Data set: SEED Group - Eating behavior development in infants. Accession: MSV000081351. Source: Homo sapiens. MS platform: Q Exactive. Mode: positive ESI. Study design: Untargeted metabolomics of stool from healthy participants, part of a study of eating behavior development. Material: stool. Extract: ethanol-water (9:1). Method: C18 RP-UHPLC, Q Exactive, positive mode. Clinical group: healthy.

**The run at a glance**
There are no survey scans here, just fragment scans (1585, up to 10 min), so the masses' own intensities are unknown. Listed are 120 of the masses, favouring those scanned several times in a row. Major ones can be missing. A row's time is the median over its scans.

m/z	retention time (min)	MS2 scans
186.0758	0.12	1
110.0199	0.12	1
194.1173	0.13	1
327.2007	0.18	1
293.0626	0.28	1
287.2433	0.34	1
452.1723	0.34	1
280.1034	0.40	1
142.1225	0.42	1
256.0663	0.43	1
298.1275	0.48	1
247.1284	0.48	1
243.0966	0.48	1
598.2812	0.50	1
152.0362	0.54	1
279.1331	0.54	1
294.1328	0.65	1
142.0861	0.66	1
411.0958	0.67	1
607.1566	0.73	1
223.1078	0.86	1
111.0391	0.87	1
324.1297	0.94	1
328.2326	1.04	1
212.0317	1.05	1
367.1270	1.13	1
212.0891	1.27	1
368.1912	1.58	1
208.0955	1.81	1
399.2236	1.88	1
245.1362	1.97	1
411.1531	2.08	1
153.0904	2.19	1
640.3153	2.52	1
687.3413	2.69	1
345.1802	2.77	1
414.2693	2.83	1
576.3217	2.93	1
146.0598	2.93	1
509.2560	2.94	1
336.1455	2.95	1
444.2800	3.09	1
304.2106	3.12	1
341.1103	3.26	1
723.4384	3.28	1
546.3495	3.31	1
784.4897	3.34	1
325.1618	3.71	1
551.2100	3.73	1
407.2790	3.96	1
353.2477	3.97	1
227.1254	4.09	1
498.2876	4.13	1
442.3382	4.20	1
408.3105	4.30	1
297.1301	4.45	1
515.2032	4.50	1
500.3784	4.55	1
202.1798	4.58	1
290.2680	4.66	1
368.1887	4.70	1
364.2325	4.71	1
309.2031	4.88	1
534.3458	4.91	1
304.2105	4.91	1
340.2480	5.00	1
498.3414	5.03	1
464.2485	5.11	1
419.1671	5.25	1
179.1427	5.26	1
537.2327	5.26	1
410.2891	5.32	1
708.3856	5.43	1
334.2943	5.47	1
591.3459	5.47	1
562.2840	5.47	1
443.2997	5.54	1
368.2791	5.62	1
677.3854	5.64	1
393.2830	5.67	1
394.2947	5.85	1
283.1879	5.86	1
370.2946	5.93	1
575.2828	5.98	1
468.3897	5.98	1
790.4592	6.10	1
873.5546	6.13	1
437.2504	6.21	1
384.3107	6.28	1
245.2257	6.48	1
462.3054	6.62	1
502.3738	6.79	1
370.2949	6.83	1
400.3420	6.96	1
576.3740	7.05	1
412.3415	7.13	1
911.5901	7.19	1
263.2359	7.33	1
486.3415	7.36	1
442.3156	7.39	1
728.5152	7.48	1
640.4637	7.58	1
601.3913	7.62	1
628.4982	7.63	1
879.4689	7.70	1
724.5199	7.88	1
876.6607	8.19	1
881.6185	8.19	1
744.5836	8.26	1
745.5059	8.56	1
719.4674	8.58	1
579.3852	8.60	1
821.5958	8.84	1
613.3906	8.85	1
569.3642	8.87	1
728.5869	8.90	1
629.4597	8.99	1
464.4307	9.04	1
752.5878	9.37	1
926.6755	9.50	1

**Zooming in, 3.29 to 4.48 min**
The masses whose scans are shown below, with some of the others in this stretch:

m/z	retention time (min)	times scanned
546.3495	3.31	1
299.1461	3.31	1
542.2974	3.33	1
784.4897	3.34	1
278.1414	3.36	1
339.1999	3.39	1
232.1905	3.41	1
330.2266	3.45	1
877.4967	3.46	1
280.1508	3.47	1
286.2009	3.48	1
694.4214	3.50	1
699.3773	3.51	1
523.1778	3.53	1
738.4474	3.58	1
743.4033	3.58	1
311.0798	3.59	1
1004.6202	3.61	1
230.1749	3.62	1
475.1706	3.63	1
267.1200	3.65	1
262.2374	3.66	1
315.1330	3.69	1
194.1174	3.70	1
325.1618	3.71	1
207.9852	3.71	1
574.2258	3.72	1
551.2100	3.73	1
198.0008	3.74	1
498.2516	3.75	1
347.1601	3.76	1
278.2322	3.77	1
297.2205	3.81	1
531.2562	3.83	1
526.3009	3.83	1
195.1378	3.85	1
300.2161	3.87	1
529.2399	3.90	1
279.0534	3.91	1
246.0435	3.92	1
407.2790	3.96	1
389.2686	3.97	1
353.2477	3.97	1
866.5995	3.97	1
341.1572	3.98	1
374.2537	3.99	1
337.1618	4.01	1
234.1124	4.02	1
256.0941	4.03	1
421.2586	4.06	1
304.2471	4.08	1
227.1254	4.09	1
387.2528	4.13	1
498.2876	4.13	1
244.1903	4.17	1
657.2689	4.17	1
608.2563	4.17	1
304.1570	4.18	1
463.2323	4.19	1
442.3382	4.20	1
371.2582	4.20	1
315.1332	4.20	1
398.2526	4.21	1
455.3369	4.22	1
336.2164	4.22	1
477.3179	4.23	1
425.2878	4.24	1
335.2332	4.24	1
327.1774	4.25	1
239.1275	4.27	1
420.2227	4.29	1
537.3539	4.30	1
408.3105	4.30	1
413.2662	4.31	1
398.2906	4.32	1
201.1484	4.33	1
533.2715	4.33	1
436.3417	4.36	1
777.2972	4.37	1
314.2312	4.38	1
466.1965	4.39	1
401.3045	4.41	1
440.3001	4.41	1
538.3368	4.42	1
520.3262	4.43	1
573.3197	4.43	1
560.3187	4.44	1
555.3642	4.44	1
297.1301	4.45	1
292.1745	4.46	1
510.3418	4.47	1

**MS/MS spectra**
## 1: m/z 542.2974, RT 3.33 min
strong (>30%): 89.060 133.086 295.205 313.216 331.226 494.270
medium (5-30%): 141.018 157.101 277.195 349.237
By mass alone: 157.101 C12H13+, 89.060 C4H9O2+.

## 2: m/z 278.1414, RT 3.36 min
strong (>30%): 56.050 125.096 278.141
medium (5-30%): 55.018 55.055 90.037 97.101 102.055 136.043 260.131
C12H24NO4S+; most likely C12H23NO4S as [M+H]+. No structure assigned. Class: Carboxylic acids and derivatives.
Possible structures for C12H23NO4S [M+H]+ (probability): NC(CCSCCCCCCCC(=O)O)C(=O)O (in silico): 0.09 | CCCCCC(CC(=O)O)SCCC(N)C(=O)O (in silico): 0.03 | not listed: 0.88
Fragment ions: 55.018 C3H3O+ | 55.055 C4H7+ | 56.050 C3H6N+ | 90.037 C3H8NS+ | 97.101 C7H13+ | 102.055 C4H8NO2+ | 125.096 C8H13O+ | 136.043 C4H10NO2S+ | 260.131 C12H22NO3S+ loss of H2O | 278.141 C12H24NO4S+ (precursor)

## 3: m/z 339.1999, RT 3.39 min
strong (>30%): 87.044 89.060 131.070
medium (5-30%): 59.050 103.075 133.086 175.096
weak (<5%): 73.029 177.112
C15H31O8+; most likely C15H30O8 as [M+H]+. No structure assigned.
Possible structures for C15H30O8 [M+H]+ (probability): COCCOCCOCCOCCOCCOCCC(=O)OC: 0.32 | not listed: 0.68
Fragment ions: 59.050 C3H7O+ | 73.029 C3H5O2+ | 87.044 C4H7O2+ | 89.060 C4H9O2+ | 103.075 C5H11O2+ | 131.070 C6H11O3+ | 175.096 C8H15O4+ | 177.112 C8H17O4+

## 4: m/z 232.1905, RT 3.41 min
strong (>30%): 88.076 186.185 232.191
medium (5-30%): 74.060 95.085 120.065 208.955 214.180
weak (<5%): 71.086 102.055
C12H26NO3+; most likely C12H25NO3 as [M+H]+. No structure assigned. Class: Carboxylic acids and derivatives.
Possible structures for C12H25NO3 [M+H]+ (probability): CCCCCCCCN(CCO)CC(=O)O (in silico): 0.15 | not listed: 0.85
Fragment ions: 71.086 C5H11+ | 74.060 C3H8NO+ | 88.076 C4H10NO+ | 95.085 C7H11+ | 102.055 C4H8NO2+ | 120.065 C4H10NO3+ | 186.185 C11H24NO+ loss of CH2O2 | 214.180 C12H24NO2+ loss of H2O | 232.191 C12H26NO3+ (precursor)

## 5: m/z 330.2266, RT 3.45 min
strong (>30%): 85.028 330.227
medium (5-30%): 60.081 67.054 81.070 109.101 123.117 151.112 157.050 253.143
Level 3: CAR 10:1;O | C17H31NO5 | [M+H]+. The places of the oxygens and of any double bond are not determined.
Fragment ions: 60.081 C3H10N+ | 67.054 C5H7+ | 81.070 C6H9+ | 85.028 C4H5O2+ | 109.101 C8H13+ | 123.117 C9H15+ | 151.112 C10H15O+ | 157.050 C7H9O4+ | 253.143 C14H21O4+ | 330.227 C17H32NO5+ (precursor)

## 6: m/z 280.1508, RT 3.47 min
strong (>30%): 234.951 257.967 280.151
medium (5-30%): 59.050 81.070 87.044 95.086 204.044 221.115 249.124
Best ion formula, uncertain: C13H23NNaO4+. This ion alone may not settle the call.

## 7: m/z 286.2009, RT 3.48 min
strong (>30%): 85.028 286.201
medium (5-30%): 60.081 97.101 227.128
Ion formula C15H28NO4+; adduct and structure open. Class: Fatty Acyls.
Fragment ions: 60.081 C3H10N+ | 85.028 C4H5O2+ | 97.101 C7H13+ | 227.128 C12H19O4+ loss of C3H9N | 286.201 C15H28NO4+ (precursor)

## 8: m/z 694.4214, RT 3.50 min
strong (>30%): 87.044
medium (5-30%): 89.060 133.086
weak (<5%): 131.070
C30H64NO16+; most likely C30H60O16 as [M+NH4]+. No structure assigned. Class: Organooxygen compounds.
Possible structures for C30H60O16 [M+NH4]+ (probability): CC(=O)OCCOCCOCCOCCOCCOCCOCCOCCOCCOCCOCCOCCOCCOCCO (in silico): 0.18 | not listed: 0.82
Fragment ions: 87.044 C4H7O2+ | 89.060 C4H9O2+ | 131.070 C6H11O3+

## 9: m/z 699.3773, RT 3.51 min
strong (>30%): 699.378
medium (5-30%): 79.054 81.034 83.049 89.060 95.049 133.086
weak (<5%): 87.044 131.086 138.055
Comes out with scan 8, and together they fit one molecule, C30H60O16, as [M+NH4]+ there and [M+Na]+ here. So this ion is probably C30H60NaO16+.
Fragment ions: 79.054 C6H7+ | 81.034 C5H5O+ | 83.049 C5H7O+ | 87.044 C4H7O2+ | 89.060 C4H9O2+ | 95.049 C6H7O+ | 131.086 C10H11+ | 699.378 C30H60NaO16+ (precursor)

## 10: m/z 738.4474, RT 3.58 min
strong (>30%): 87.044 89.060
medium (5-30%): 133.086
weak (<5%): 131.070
C32H68NO17+; most likely C32H64O17 as [M+NH4]+. No structure assigned. Class: Organooxygen compounds.
Possible structures for C32H64O17 [M+NH4]+ (probability): CC(=O)OCCOCCOCCOCCOCCOCCOCCOCCOCCOCCOCCOCCOCCOCCOCCO: 0.44 | not listed: 0.56
Fragment ions: 87.044 C4H7O2+ | 89.060 C4H9O2+ | 131.070 C6H11O3+

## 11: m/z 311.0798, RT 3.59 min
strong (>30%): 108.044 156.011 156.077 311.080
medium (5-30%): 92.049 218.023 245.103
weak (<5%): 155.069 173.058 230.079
Putatively Sulfadimethoxine (C12H14N4O4S, [M+H]+): c1cc(N)ccc1S(=O)(=O)Nc1cc(OC)nc(OC)n1 Could also be Sulfadoxine (COc1ncnc(NS(=O)(=O)c2ccc(N)cc2)c1OC). Belongs to Benzenoids > Benzene and substituted derivatives.
Fragment ions: 92.049 C6H6N+ | 108.044 C6H6NO+ | 156.011 C6H6NO2S+ | 156.077 C6H10N3O2+ | 218.023 C6H8N3O4S+ loss of C6H7N | 245.103 C12H13N4O2+ loss of H2O2S | 311.080 C12H15N4O4S+ (precursor)

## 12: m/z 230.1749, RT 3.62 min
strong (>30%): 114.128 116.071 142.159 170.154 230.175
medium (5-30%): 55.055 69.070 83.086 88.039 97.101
Ion formula C12H24NO3+; adduct and structure open.
Fragment ions: 55.055 C4H7+ | 69.070 C5H9+ | 83.086 C6H11+ | 88.039 C3H6NO2+ | 97.101 C7H13+ | 114.128 C7H16N+ | 116.071 C5H10NO2+ | 142.159 C9H20N+ loss of C3H4O3 | 170.154 C10H20NO+ loss of C2H4O2 | 230.175 C12H24NO3+ (precursor)

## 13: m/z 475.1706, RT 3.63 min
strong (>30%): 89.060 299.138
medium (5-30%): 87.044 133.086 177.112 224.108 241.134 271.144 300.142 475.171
Losses from the precursor: C6H8O6 to 299.138. Tentative formulas, best first: C23H27N2O9+, score 0.70. Top candidate: [M+H]+ of C23H26N2O9. Under C23H27N2O9+: assigned product ions: 299.138 C17H19N2O3+, 271.144 C16H19N2O2+, 241.134 C15H17N2O+, 224.108 C15H14NO+, 177.112 C8H17O4+, 89.060 C4H9O2+, 87.044 C4H7O2+.

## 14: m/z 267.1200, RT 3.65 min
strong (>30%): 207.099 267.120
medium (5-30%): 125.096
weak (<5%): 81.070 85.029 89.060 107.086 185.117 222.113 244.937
C12H20NaO5+; most likely C12H20O5 as [M+Na]+. No structure assigned.
Possible structures for C12H20O5 [M+Na]+ (probability): [(3R,5R,6S)-5-acetyloxy-2,4,6-trimethyloxan-3-yl] acetate, CC(=O)OC1C(C)OC(C)C(OC(C)=O)C1C: 0.10 | [(4S,5R)-2-acetyloxy-4,5,6-trimethyloxan-3-yl] acetate, CC(=O)OC1OC(C)C(C)C(C)C1OC(C)=O: 0.08 | CC(=O)OC1C(C)OC(C)C(C)C1OC(C)=O: 0.06 | (4-acetyloxy-3,6-dimethyloxan-2-yl)methyl acetate, CC(=O)OCC1OC(C)CC(OC(C)=O)C1C: 0.05 | CC(=O)OC1OC(C)C(OC(C)=O)C(C)C1C: 0.05 | not listed: 0.66
Fragment ions: 81.070 C6H9+ | 85.029 C4H5O2+ | 89.060 C4H9O2+ | 107.086 C8H11+ | 125.096 C8H13O+ | 185.117 C10H17O3+ loss of C2H3NaO2 | 207.099 C10H16NaO3+ loss of C2H4O2 | 267.120 C12H20NaO5+ (precursor)

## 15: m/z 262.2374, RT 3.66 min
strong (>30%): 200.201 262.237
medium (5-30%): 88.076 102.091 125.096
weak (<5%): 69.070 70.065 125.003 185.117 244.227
Ion formula C14H32NO3+; adduct and structure open. Class: Organonitrogen compounds.
Fragment ions: 69.070 C5H9+ | 70.065 C4H8N+ | 88.076 C4H10NO+ | 102.091 C5H12NO+ | 125.096 C8H13O+ | 200.201 C12H26NO+ loss of C2H6O2 | 244.227 C14H30NO2+ loss of H2O | 262.237 C14H32NO3+ (precursor)

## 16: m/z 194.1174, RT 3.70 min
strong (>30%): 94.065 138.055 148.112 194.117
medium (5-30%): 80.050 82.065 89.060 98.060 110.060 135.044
C11H16NO2+; most likely C11H15NO2 as [M+H]+. No structure assigned.
Fragment ions: 80.050 C5H6N+ | 82.065 C5H8N+ | 94.065 C6H8N+ | 98.060 C5H8NO+ loss of C6H8O | 110.060 C6H8NO+ loss of C5H8O | 135.044 C8H7O2+ loss of C3H9N | 138.055 C7H8NO2+ loss of C4H8 | 148.112 C10H14N+ loss of CH2O2 | 194.117 C11H16NO2+ (precursor)

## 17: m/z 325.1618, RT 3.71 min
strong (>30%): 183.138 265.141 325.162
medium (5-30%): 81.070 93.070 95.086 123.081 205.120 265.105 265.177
C15H26NaO6+; most likely C15H26O6 as [M+Na]+. No structure assigned.
Fragment ions: 81.070 C6H9+ | 93.070 C7H9+ | 95.086 C7H11+ | 123.081 C8H11O+ | 183.138 C11H19O2+ | 205.120 C11H18NaO2+ | 265.105 C12H18NaO5+ loss of C3H8O | 265.141 C13H22NaO4+ loss of C2H4O2 | 325.162 C15H26NaO6+ (precursor)

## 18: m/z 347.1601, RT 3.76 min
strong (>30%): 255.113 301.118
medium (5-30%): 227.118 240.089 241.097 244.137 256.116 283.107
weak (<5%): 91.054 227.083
C18H23N2O5+; most likely C18H22N2O5 as [M+H]+. No structure assigned.
Fragment ions: 91.054 C7H7+ | 227.118 C14H15N2O+ | 241.097 C14H13N2O2+ | 255.113 C15H15N2O2+ loss of C3H8O3 | 283.107 C16H15N2O3+ | 301.118 C16H17N2O4+ loss of C2H6O

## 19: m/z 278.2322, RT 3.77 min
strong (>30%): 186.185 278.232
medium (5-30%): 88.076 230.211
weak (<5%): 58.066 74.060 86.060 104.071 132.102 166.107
C14H32NO4+; most likely C14H31NO4 as [M+H]+. No structure assigned. Class: Organonitrogen compounds.
Possible structures for C14H31NO4 [M+H]+ (probability): CCCCCCCC[N+]([O-])(CCO)CCOCCO (in silico): 0.18 | 3-[2,3-dihydroxypropyl(octyl)amino]propane-1,2-diol, CCCCCCCCN(CC(O)CO)CC(O)CO: 0.04 | not listed: 0.78
Fragment ions: 58.066 C3H8N+ | 74.060 C3H8NO+ | 86.060 C4H8NO+ | 88.076 C4H10NO+ | 104.071 C4H10NO2+ | 132.102 C6H14NO2+ | 166.107 C6H16NO4+ | 186.185 C11H24NO+ loss of C3H8O3 | 230.211 C13H28NO2+ loss of CH4O2 | 278.232 C14H32NO4+ (precursor)

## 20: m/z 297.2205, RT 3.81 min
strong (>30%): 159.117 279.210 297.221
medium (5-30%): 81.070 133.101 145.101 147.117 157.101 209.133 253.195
Ion formula C21H29O+; adduct and structure open. Class: Steroids and steroid derivatives.
Fragment ions: 81.070 C6H9+ | 145.101 C11H13+ | 147.117 C11H15+ | 157.101 C12H13+ | 159.117 C12H15+ | 209.133 C16H17+ loss of C5H12O | 253.195 C19H25+ loss of C2H4O | 279.210 C21H27+ loss of H2O | 297.221 C21H29O+ (precursor)

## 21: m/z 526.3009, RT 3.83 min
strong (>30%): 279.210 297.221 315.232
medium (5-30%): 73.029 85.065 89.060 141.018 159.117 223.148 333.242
C27H44NO9+; most likely C27H40O9 as [M+NH4]+. No structure assigned. Class: Steroids and steroid derivatives.
Fragment ions: 73.029 C3H5O2+ | 85.065 C5H9O+ | 89.060 C4H9O2+ | 141.018 C6H5O4+ | 159.117 C12H15+ | 223.148 C17H19+ | 279.210 C21H27+ | 297.221 C21H29O+ | 315.232 C21H31O2+ | 333.242 C21H33O3+

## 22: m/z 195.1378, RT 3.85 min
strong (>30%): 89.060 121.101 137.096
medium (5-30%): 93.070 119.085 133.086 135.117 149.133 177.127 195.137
Ion formula C12H19O2+; adduct and structure open.
Fragment ions: 93.070 C7H9+ | 119.085 C9H11+ loss of C3H8O2 | 121.101 C9H13+ loss of C3H6O2 | 135.117 C10H15+ loss of C2H4O2 | 137.096 C9H13O+ loss of C3H6O | 149.133 C11H17+ loss of CH2O2 | 177.127 C12H17O+ loss of H2O | 195.137 C12H19O2+ (precursor)

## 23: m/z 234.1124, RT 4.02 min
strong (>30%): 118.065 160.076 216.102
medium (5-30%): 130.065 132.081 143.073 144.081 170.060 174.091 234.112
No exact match. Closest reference: Methyl-2-hydroxy-3-(1H-indol-2-yl)propanoate, COC(=O)C(O)Cc1cc2ccccc2[nH]1 ([M+H]+ 220.0968), shifted by +14.0157 (+CH2). That gives C13H15NO3 ([M+H]+). Most simply one more CH2 (methylated form or homolog), position undetermined. The link is tentative.
Fragment ions: 118.065 C8H8N+ | 130.065 C9H8N+ | 132.081 C9H10N+ | 144.081 C10H10N+ loss of C3H6O3 | 160.076 C10H10NO+ loss of C3H6O2 | 170.060 C11H8NO+ | 174.091 C11H12NO+ loss of C2H4O2 | 216.102 C13H14NO2+ loss of H2O | 234.112 C13H16NO3+ (precursor)

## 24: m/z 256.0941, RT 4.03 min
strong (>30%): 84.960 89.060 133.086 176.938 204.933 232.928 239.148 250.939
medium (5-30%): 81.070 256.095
Elutes with scan 23, and together they fit one molecule, C13H15NO3, as [M+H]+ there and [M+Na]+ here. The ion is then C13H15NNaO3+.

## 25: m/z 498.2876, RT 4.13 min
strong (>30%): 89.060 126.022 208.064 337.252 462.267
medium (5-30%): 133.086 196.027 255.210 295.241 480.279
Ion formula C26H44NO6S+; adduct and structure open. Class: Steroids and steroid derivatives.
Fragment ions: 126.022 C2H8NO3S+ | 196.027 C5H10NO5S+ | 208.064 C7H14NO4S+ | 255.210 C19H27+ | 295.241 C22H31+ | 337.252 C24H33O+ | 462.267 C26H40NO4S+ loss of 2 H2O | 480.279 C26H42NO5S+ loss of H2O

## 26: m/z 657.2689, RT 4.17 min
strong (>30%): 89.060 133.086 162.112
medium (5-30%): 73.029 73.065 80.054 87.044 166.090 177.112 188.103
By mass alone: 89.060 C4H9O2+, 87.044 C4H7O2+, 73.065 C4H9O+, 73.029 C3H5O2+.

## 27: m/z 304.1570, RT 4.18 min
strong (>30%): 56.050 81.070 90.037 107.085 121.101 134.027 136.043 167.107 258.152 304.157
C14H26NO4S+; most likely C14H25NO4S as [M+H]+. No structure assigned. Class: Carboxylic acids and derivatives.
Fragment ions: 56.050 C3H6N+ | 81.070 C6H9+ | 90.037 C3H8NS+ | 107.085 C8H11+ | 121.101 C9H13+ | 134.027 C4H8NO2S+ | 136.043 C4H10NO2S+ | 167.107 C10H15O2+ | 258.152 C13H24NO2S+ loss of CH2O2 | 304.157 C14H26NO4S+ (precursor)

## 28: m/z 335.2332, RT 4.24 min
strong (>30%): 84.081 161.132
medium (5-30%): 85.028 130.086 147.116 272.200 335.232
Ion formula C19H31N2O3+; adduct and structure open.
Fragment ions: 84.081 C5H10N+ | 85.028 C4H5O2+ | 130.086 C6H12NO2+ | 161.132 C12H17+ | 272.200 C18H26NO+ loss of CH5NO2 | 335.232 C19H31N2O3+ (precursor)

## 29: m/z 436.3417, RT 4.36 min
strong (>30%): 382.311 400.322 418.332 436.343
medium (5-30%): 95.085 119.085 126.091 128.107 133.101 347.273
Level 3: related to the [M+H]+ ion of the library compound, CC(CCCN1CCCC1C(=O)O)C1CCC2C3C(O)CC4CC(O)CCC4(C)C3CC(O)C12C, with -C3H4O (-56.0262 Da). Ion C26H46NO4+, neutral C26H45NO4. The formula is firmer than the structure.
Fragment ions: 95.085 C7H11+ | 119.085 C9H11+ | 128.107 C7H14NO+ | 382.311 C26H40NO+ loss of 3 H2O | 400.322 C26H42NO2+ loss of 2 H2O | 418.332 C26H44NO3+ loss of H2O | 436.343 C26H46NO4+ (precursor)

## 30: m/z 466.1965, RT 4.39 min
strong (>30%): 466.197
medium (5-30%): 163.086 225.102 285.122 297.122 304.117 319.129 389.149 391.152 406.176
C25H28N3O6+; most likely C25H27N3O6 as [M+H]+. No structure assigned. Class: Tetrapyrroles and derivatives.
Possible structures for C25H27N3O6 [M+H]+ (probability): Uroerythrin, C=CC1=C(C)C(=O)N=C1C=c1[nH]c(=Cc2[nH]c(O)c(C)c2CCC(=O)O)c(CCC(=O)O)c1C: 0.29 | C=CC1=C(C)C(=Cc2[nH]c(C=C3NC(=O)C(C)=C3CCC(=O)O)c(CCC(=O)O)c2C)NC1=O: 0.25 | not listed: 0.46
Fragment ions: 163.086 C9H11N2O+ | 225.102 C14H13N2O+ | 285.122 C16H17N2O3+ | 297.122 C17H17N2O3+ | 304.117 C16H18NO5+ | 319.129 C16H19N2O5+ | 389.149 C23H21N2O4+ loss of C2H7NO2 | 406.176 C23H24N3O4+ loss of C2H4O2 | 466.197 C25H28N3O6+ (precursor)

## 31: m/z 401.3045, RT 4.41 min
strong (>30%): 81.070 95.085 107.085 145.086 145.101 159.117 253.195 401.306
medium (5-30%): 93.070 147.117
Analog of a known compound (CC(CCCNc1c(O)cccc1C(=O)O)C1CCC2C3C(O)CC4CC(O)CCC4(C)C3CC(O)C12C); mass difference -129.0426, -C5H7NO3. That gives C26H40O3 ([M+H]+). Treat the relationship as a lead only.
Fragment ions: 81.070 C6H9+ | 93.070 C7H9+ | 95.085 C7H11+ | 107.085 C8H11+ | 145.101 C11H13+ | 147.117 C11H15+ | 159.117 C12H15+ | 253.195 C19H25+ | 401.306 C26H41O3+ (precursor)

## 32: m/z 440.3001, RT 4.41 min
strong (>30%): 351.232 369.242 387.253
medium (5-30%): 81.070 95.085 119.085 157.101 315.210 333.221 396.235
C24H42NO6+; most likely C24H38O6 as [M+NH4]+. No structure assigned. Class: Steroids and steroid derivatives.
Fragment ions: 81.070 C6H9+ | 95.085 C7H11+ | 119.085 C9H11+ | 157.101 C12H13+ | 351.232 C24H31O2+ | 369.242 C24H33O3+ | 387.253 C24H35O4+ loss of 2 H2O + NH3

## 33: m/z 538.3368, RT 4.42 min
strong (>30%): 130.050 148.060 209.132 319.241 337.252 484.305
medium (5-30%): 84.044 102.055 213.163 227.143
Level 2: Glu-CA | C29H47NO8 | [M+H]+ | CC(CCC(=O)NC(CCC(=O)O)C(=O)O)C1CCC2C3C(O)CC4CC(O)CCC4(C)C3CC(O)C12C.
Fragment ions: 84.044 C4H6NO+ | 102.055 C4H8NO2+ | 130.050 C5H8NO3+ | 148.060 C5H10NO4+ (*NC(CCC(=O)O)C(=O)O) | 209.132 C16H17+ | 213.163 C16H21+ | 227.143 C16H19O+ | 484.305 C29H42NO5+ loss of 3 H2O

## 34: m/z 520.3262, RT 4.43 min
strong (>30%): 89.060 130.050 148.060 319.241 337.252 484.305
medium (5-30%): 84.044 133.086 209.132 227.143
Appears at about the same time as scan 33, and together they fit one molecule, C29H47NO8, as [M+H]+ there and [M+H-H2O]+ here. So this ion is probably C29H46NO7+.
Fragment ions: 84.044 C4H6NO+ | 130.050 C5H8NO3+ | 148.060 C5H10NO4+ | 209.132 C16H17+ | 227.143 C16H19O+ | 337.252 C24H33O+ | 484.305 C29H42NO5+ loss of 2 H2O

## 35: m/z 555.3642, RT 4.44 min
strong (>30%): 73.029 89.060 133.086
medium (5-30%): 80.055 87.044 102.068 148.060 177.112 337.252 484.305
Appears at about the same time as scan 33, and the two masses fit one molecule, C29H47NO8, as [M+H]+ there and [M+NH4]+ here. Going by this scan only: By mass alone: 89.060 C4H9O2+, 87.044 C4H7O2+, 73.029 C3H5O2+. Tentative formulas, best first: C29H51N2O8+, score 0.16.

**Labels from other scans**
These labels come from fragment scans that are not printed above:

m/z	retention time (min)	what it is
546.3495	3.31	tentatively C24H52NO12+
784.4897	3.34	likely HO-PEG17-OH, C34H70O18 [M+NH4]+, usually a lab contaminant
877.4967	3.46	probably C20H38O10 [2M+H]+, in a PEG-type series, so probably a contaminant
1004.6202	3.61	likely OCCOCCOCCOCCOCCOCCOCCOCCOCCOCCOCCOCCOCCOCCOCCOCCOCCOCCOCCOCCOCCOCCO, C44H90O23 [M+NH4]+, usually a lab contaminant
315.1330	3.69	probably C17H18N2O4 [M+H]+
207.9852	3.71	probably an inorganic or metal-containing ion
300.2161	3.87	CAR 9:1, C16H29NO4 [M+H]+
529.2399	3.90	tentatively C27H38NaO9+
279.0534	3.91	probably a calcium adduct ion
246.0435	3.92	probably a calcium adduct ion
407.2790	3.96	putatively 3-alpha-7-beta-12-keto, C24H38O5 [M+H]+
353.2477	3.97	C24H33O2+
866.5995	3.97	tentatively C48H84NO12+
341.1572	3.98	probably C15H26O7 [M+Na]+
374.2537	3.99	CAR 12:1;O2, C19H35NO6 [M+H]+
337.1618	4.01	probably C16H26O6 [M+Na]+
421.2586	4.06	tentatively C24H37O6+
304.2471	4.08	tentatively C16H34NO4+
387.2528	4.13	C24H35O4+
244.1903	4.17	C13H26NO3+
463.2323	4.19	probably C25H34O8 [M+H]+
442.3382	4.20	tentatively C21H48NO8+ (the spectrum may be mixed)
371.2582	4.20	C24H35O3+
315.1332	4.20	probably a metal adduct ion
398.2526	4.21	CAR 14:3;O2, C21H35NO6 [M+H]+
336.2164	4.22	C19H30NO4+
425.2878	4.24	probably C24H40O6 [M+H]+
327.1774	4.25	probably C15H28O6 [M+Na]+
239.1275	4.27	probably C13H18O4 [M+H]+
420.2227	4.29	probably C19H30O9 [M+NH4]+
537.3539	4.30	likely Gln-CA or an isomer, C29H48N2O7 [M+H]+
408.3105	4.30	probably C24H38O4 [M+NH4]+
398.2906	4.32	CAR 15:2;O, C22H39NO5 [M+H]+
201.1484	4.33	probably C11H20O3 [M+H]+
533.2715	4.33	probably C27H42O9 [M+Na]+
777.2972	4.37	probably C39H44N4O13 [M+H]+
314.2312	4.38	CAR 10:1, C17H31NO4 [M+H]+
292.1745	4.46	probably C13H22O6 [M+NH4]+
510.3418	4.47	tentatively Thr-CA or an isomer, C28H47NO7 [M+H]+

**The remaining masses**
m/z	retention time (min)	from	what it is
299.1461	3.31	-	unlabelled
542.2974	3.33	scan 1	unlabelled
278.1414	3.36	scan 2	probably C12H23NO4S [M+H]+
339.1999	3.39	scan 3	probably C15H30O8 [M+H]+
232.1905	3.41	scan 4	probably C12H25NO3 [M+H]+
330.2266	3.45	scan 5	CAR 10:1;O, C17H31NO5 [M+H]+
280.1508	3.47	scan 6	tentatively C13H23NNaO4+
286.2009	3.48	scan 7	C15H28NO4+
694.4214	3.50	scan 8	probably C30H60O16 [M+NH4]+
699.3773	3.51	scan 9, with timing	probably [M+Na]+ of the molecule that gives 694.4214 (C30H60O16)
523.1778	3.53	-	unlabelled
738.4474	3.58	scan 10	probably C32H64O17 [M+NH4]+
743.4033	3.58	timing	probably [M+Na]+ of the molecule that gives 738.4474 (C32H64O17)
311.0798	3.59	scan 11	putatively Sulfadimethoxine or an isomer, C12H14N4O4S [M+H]+, often an added standard
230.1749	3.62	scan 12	C12H24NO3+
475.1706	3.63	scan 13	unlabelled
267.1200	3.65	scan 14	probably C12H20O5 [M+Na]+
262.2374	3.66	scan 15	C14H32NO3+
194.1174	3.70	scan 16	probably C11H15NO2 [M+H]+
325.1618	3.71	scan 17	probably C15H26O6 [M+Na]+
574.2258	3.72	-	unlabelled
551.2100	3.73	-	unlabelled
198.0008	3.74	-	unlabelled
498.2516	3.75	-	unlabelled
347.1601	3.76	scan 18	probably C18H22N2O5 [M+H]+
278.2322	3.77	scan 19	probably C14H31NO4 [M+H]+
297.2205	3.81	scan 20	C21H29O+
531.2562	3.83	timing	probably [M+Na]+ of the molecule that gives 526.3009 (C27H40O9)
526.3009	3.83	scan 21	probably C27H40O9 [M+NH4]+
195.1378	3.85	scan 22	C12H19O2+
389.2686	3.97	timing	probably [M+H-H2O]+ of the molecule that gives 407.2790 (putatively 3-alpha-7-beta-12-keto)
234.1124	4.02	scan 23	probably C13H15NO3 [M+H]+
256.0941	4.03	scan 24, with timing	probably [M+Na]+ of the molecule that gives 234.1124 (C13H15NO3)
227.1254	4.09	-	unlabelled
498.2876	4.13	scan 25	C26H44NO6S+
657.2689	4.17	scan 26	unlabelled
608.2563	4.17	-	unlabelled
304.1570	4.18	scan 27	probably C14H25NO4S [M+H]+
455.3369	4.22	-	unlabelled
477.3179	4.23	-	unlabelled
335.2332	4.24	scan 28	C19H31N2O3+
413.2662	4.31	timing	probably [M+Na]+ of the molecule that gives 408.3105 (C24H38O4)
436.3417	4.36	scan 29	probably C26H45NO4 [M+H]+
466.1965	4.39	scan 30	probably C25H27N3O6 [M+H]+
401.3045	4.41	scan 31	probably C26H40O3 [M+H]+
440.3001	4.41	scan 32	probably C24H38O6 [M+NH4]+
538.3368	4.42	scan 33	putatively Glu-CA, C29H47NO8 [M+H]+
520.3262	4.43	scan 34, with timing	probably [M+H-H2O]+ of the molecule that gives 538.3368 (putatively Glu-CA)
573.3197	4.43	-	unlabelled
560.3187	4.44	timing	probably [M+Na]+ of the molecule that gives 538.3368 (putatively Glu-CA)
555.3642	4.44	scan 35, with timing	probably [M+NH4]+ of the molecule that gives 538.3368 (putatively Glu-CA)
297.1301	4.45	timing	probably [M+Na]+ of the molecule that gives 292.1745 (C13H22O6)

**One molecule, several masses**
- At 3.50 min, 2 masses probably come from one molecule, C30H60O16: 694.4214 [M+NH4]+ and 699.3773 [M+Na]+.
- At 3.58 min, 2 masses probably come from one molecule, C32H64O17: 738.4474 [M+NH4]+ and 743.4033 [M+Na]+.
- At 3.83 min, 2 masses probably come from one molecule, C27H40O9: 526.3009 [M+NH4]+ and 531.2562 [M+Na]+.
- At 3.96 min, 2 masses probably come from one molecule, putatively 3-alpha-7-beta-12-keto (C24H38O5): 407.2790 [M+H]+ and 389.2686 [M+H-H2O]+.
- At 4.02 min, 2 masses probably come from one molecule, C13H15NO3: 234.1124 [M+H]+ and 256.0941 [M+Na]+.
- At 4.30 min, 2 masses probably come from one molecule, C24H38O4: 408.3105 [M+NH4]+ and 413.2662 [M+Na]+.
- At 4.42 min, 4 masses probably come from one molecule, putatively Glu-CA (C29H47NO8): 538.3368 [M+H]+, 560.3187 [M+Na]+, 555.3642 [M+NH4]+ and 520.3262 [M+H-H2O]+.
- At 4.46 min, 2 masses probably come from one molecule, C13H22O6: 292.1745 [M+NH4]+ and 297.1301 [M+Na]+.